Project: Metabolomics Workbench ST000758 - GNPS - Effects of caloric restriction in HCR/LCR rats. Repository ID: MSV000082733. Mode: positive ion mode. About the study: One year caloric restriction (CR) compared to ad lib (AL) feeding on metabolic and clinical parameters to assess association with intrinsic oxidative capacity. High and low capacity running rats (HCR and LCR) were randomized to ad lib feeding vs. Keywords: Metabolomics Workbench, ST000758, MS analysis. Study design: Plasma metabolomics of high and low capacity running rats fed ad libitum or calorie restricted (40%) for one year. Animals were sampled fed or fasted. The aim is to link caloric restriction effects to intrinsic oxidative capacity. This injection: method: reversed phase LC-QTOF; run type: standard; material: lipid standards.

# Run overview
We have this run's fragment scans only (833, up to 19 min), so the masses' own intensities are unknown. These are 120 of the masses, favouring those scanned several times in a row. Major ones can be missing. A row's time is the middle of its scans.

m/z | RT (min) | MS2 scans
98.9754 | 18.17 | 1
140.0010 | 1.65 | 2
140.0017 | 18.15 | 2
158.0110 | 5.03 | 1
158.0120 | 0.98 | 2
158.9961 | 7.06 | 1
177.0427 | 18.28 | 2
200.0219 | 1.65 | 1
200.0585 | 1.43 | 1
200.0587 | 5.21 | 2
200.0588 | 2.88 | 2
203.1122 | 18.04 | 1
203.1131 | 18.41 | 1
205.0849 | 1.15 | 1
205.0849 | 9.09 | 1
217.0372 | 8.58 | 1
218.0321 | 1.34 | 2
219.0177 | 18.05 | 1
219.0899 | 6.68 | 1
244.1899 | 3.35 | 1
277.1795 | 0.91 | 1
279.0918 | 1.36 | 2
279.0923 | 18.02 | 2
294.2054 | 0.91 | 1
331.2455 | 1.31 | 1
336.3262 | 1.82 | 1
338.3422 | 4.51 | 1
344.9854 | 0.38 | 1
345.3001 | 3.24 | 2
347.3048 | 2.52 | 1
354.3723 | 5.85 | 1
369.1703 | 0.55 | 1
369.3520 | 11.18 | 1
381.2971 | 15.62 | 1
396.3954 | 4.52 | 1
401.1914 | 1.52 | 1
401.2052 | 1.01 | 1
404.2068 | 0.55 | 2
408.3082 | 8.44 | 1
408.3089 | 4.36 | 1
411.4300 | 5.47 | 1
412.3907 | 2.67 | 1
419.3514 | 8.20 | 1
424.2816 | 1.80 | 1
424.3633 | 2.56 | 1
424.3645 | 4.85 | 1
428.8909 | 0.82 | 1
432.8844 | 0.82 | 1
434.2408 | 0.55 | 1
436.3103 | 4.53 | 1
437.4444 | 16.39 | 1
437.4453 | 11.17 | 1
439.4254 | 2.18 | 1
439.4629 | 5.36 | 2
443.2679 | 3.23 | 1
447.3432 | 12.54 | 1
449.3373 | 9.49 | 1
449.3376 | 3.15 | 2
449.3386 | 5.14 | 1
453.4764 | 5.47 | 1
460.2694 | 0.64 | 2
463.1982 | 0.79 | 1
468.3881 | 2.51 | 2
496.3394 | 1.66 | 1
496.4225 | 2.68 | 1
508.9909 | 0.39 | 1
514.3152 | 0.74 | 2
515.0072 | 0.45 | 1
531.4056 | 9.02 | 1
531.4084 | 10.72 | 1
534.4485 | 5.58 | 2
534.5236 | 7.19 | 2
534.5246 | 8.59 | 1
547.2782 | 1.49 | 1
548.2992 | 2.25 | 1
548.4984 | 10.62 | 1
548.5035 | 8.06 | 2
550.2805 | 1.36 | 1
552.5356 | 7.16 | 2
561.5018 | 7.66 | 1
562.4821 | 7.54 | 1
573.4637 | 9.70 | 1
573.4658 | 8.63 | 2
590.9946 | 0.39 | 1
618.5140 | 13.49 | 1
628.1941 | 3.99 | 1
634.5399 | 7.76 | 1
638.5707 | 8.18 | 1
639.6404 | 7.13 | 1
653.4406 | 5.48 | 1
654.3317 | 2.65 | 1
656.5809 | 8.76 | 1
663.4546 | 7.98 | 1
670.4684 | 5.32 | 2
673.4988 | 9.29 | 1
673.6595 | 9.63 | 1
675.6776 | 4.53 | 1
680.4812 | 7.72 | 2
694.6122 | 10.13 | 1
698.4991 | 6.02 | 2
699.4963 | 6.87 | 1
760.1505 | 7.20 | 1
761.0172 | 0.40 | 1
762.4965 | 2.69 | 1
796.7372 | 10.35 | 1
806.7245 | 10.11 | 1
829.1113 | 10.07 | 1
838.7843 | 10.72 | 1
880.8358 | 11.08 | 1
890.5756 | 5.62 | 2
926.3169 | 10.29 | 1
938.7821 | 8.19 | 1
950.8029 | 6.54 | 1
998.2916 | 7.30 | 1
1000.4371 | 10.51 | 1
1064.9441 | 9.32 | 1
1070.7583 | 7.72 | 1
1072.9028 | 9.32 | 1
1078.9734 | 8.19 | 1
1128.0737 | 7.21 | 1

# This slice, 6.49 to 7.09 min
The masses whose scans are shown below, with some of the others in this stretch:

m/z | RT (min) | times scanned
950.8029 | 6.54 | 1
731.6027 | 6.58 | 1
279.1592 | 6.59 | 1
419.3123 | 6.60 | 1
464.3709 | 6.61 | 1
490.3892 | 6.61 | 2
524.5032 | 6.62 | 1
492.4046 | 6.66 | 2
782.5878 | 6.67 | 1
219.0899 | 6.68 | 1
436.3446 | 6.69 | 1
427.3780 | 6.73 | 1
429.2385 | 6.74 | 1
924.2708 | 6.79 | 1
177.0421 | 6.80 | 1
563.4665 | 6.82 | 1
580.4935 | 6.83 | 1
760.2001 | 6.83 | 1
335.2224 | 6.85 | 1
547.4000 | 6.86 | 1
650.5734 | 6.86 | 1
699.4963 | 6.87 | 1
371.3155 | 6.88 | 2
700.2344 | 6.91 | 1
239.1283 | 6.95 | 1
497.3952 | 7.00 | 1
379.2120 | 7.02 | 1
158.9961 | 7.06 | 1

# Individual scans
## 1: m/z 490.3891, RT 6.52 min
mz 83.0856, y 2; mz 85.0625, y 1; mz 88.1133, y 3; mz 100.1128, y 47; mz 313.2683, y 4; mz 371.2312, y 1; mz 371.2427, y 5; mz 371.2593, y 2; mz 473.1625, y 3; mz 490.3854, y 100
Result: Candidate ion formulas, none certain: C30H52NO4+, score 0.62. If right, neutral C30H51NO4, [M+H]+. Small ions: 100.1128 C6H14N+.

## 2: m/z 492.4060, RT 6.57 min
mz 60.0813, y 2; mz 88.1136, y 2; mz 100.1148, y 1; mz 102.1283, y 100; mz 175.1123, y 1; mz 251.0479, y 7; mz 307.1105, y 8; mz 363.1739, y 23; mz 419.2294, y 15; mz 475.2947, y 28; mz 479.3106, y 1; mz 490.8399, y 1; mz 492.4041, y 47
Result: Candidate ion formulas, none certain: C30H54NO4+, score 0.58. If right, neutral C30H53NO4, [M+H]+. Small ions: 102.1283 C6H16N+.

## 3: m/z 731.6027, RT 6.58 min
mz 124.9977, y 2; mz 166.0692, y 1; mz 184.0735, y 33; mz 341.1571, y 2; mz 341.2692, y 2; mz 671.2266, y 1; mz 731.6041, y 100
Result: Fragment formulas: 184.0735 C5H15NO4P+, 124.9977 C4HN2O3+. SM 36:1;O2, C41H83N2O6P, [M+H]+; sphingomyelin by its class-specific fragments. Only the total of carbons and double bonds is known.

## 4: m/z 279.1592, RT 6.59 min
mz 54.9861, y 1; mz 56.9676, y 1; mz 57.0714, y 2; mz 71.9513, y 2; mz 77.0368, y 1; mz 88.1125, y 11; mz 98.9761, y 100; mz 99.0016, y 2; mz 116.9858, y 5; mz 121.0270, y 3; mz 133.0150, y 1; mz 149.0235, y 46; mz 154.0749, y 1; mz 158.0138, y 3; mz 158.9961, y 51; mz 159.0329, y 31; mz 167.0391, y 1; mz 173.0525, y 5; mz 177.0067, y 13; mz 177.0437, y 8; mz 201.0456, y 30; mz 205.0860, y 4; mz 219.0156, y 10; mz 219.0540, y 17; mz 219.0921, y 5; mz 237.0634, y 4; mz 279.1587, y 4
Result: Likely calcium adduct ion: CaC10H27N2O4+. Confidence 0.73.

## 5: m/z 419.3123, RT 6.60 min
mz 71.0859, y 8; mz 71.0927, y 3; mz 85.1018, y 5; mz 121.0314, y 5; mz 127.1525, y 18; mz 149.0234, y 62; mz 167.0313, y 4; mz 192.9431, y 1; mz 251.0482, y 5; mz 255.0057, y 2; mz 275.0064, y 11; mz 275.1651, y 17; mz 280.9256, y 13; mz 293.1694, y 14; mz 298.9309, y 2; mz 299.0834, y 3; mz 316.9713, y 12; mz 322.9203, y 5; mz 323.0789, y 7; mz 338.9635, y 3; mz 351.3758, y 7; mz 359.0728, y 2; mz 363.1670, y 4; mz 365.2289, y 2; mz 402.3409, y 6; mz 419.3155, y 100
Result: Small ions: 85.1018 C6H13+, 71.0859 C5H11+.

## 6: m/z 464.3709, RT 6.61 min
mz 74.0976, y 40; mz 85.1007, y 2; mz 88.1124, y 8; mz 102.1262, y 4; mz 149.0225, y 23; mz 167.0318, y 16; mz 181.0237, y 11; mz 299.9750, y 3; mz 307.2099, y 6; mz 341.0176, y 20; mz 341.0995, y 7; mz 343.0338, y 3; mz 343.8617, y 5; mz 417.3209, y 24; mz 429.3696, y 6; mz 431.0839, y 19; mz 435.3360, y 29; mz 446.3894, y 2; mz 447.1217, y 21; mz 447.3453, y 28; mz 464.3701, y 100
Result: Mass differences fit NH3 to 447.3453. Small ions: 88.1124 C5H14N+, 85.1007 C6H13+.

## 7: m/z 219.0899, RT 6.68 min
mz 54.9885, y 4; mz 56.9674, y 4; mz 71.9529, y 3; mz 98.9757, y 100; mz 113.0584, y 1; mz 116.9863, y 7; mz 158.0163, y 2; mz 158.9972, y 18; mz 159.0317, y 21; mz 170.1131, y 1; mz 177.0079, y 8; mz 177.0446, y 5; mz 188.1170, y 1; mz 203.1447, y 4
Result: Reads as metal adduct ion. Confidence 0.71.

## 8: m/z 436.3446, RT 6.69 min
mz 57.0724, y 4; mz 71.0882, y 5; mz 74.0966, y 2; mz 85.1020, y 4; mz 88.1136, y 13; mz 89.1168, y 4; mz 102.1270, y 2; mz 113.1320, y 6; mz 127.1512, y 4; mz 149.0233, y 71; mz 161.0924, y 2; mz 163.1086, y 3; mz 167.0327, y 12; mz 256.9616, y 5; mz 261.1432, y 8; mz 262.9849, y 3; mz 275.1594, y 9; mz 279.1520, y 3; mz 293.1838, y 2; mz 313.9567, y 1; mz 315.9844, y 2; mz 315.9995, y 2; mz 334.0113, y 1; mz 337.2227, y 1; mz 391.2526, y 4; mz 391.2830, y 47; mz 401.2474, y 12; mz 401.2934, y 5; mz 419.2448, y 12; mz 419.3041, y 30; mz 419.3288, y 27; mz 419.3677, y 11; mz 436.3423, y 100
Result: The ion is C26H46NO4+. A better scan would help confirm this.

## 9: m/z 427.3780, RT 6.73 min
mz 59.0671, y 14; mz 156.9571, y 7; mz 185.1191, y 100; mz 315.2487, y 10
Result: Tentative composition C26H51O4+.

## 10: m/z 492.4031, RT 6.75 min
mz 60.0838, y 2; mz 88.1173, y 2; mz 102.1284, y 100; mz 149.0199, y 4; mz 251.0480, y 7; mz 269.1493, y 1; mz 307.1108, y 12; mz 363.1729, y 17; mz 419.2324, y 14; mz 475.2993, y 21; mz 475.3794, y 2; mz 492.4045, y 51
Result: Candidate ion formulas, none certain: C30H54NO4+, score 0.33. Small ions: 102.1284 C6H16N+.

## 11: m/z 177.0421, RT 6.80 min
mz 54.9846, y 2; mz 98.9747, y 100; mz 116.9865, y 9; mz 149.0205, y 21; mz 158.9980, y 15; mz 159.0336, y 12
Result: Reads as metal adduct ion. Confidence 0.84.

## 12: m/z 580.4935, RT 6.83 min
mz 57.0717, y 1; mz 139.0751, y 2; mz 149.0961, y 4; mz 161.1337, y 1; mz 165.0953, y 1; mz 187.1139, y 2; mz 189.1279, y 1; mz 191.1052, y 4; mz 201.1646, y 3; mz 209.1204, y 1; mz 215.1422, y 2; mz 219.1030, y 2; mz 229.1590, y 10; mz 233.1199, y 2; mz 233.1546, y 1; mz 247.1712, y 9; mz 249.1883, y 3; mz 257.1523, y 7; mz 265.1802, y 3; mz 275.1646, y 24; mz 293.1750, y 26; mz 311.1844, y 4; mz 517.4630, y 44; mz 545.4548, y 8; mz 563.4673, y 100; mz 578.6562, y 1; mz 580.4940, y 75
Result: Fragment formulas: 563.4673 C35H63O5+, 545.4548 C35H61O4+, 517.4630 C34H61O3+, 293.1750 C17H25O4+, 275.1646 C17H23O3+, 229.1590 C16H21O+. Ion C35H66NO5+, likely [M+NH4]+ of C35H62O5; structure open. Confidence 0.89.

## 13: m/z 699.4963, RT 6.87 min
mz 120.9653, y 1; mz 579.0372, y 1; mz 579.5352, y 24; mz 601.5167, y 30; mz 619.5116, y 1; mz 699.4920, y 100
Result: Ion C37H73NaO8P+, likely [M+Na]+ of C37H73O8P; structure open. Confidence 0.99.

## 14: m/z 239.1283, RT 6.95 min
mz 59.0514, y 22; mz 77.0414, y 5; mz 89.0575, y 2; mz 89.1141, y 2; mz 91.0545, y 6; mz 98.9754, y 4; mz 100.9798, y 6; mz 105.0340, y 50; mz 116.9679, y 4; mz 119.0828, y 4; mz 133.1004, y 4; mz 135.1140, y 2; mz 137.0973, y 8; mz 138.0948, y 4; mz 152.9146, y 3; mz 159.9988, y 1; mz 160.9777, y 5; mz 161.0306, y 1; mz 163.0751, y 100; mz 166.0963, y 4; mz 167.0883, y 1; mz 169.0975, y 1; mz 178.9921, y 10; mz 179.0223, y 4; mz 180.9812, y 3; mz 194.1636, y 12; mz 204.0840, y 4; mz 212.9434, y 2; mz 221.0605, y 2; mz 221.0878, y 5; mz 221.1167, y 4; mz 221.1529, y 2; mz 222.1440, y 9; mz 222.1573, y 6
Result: Candidate ion formulas, none certain: C13H19O4+, score 0.71. If right, neutral C13H18O4, [M+H]+. Small ions: 91.0545 C7H7+.

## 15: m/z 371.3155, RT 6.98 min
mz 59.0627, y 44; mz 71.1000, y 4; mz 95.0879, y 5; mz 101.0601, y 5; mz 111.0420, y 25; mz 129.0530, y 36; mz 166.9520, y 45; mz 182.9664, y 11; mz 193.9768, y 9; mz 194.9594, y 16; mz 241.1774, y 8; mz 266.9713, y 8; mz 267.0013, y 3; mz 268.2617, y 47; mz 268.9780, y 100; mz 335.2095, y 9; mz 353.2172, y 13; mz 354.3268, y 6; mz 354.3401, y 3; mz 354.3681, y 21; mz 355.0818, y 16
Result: Ion C22H43O4+, likely [M+H]+ of C22H42O4; structure open.

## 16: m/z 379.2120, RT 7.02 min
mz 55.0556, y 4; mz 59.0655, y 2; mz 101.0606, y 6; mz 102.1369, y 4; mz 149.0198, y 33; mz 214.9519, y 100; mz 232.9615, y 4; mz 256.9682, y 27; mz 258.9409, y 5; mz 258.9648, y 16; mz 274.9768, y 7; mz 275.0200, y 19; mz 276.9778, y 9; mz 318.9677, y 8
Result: Tentative composition C21H31O6+. Another ion of the same compound would help confirm this. Much of the strong signal is not assigned to this ion.

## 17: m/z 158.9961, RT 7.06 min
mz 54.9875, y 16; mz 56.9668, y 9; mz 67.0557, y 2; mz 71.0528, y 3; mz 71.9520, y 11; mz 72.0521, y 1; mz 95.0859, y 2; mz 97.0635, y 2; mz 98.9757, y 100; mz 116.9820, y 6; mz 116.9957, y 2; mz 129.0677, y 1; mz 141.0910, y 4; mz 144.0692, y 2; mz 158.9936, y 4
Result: Reads as inorganic or metal-containing ion. Confidence 0.80.

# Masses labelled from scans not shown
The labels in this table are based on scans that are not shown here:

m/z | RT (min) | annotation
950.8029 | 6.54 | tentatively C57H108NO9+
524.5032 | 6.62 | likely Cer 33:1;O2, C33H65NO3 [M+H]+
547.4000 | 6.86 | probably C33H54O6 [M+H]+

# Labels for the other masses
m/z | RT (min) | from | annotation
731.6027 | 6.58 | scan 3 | SM 36:1;O2, C41H83N2O6P [M+H]+
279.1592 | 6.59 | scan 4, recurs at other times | probably a calcium adduct ion (perhaps background, or a peak's tail)
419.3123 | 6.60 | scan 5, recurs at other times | unknown (perhaps background, or a peak's tail)
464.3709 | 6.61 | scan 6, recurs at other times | unknown (perhaps background, or a peak's tail)
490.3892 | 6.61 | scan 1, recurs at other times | unknown (perhaps background, or a peak's tail)
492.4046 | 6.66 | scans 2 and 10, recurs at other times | unknown (perhaps background, or a peak's tail)
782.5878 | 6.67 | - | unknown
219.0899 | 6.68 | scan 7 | probably a metal adduct ion
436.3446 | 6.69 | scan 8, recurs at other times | probably C26H46NO4+ (perhaps background, or a peak's tail)
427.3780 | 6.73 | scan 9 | tentatively C26H51O4+
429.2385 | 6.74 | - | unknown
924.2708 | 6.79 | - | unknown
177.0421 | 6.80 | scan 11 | probably a metal adduct ion
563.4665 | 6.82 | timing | probably [M+H]+ of the molecule that gives 580.4935 (C35H62O5)
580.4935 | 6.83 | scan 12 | probably C35H62O5 [M+NH4]+
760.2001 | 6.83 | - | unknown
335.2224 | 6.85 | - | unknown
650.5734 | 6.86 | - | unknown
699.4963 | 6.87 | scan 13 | probably C37H73O8P [M+Na]+
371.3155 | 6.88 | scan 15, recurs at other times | probably C22H42O4 [M+H]+ (perhaps background, or a peak's tail)
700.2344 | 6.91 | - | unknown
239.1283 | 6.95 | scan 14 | unknown
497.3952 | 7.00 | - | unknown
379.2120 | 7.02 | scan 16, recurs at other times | tentatively C21H31O6+ (the spectrum may be mixed) (perhaps background, or a peak's tail)
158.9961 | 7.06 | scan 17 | probably an inorganic or metal-containing ion

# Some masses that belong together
- At 6.83 min, 2 masses probably come from one molecule, C35H62O5: 580.4935 [M+NH4]+ and 563.4665 [M+H]+.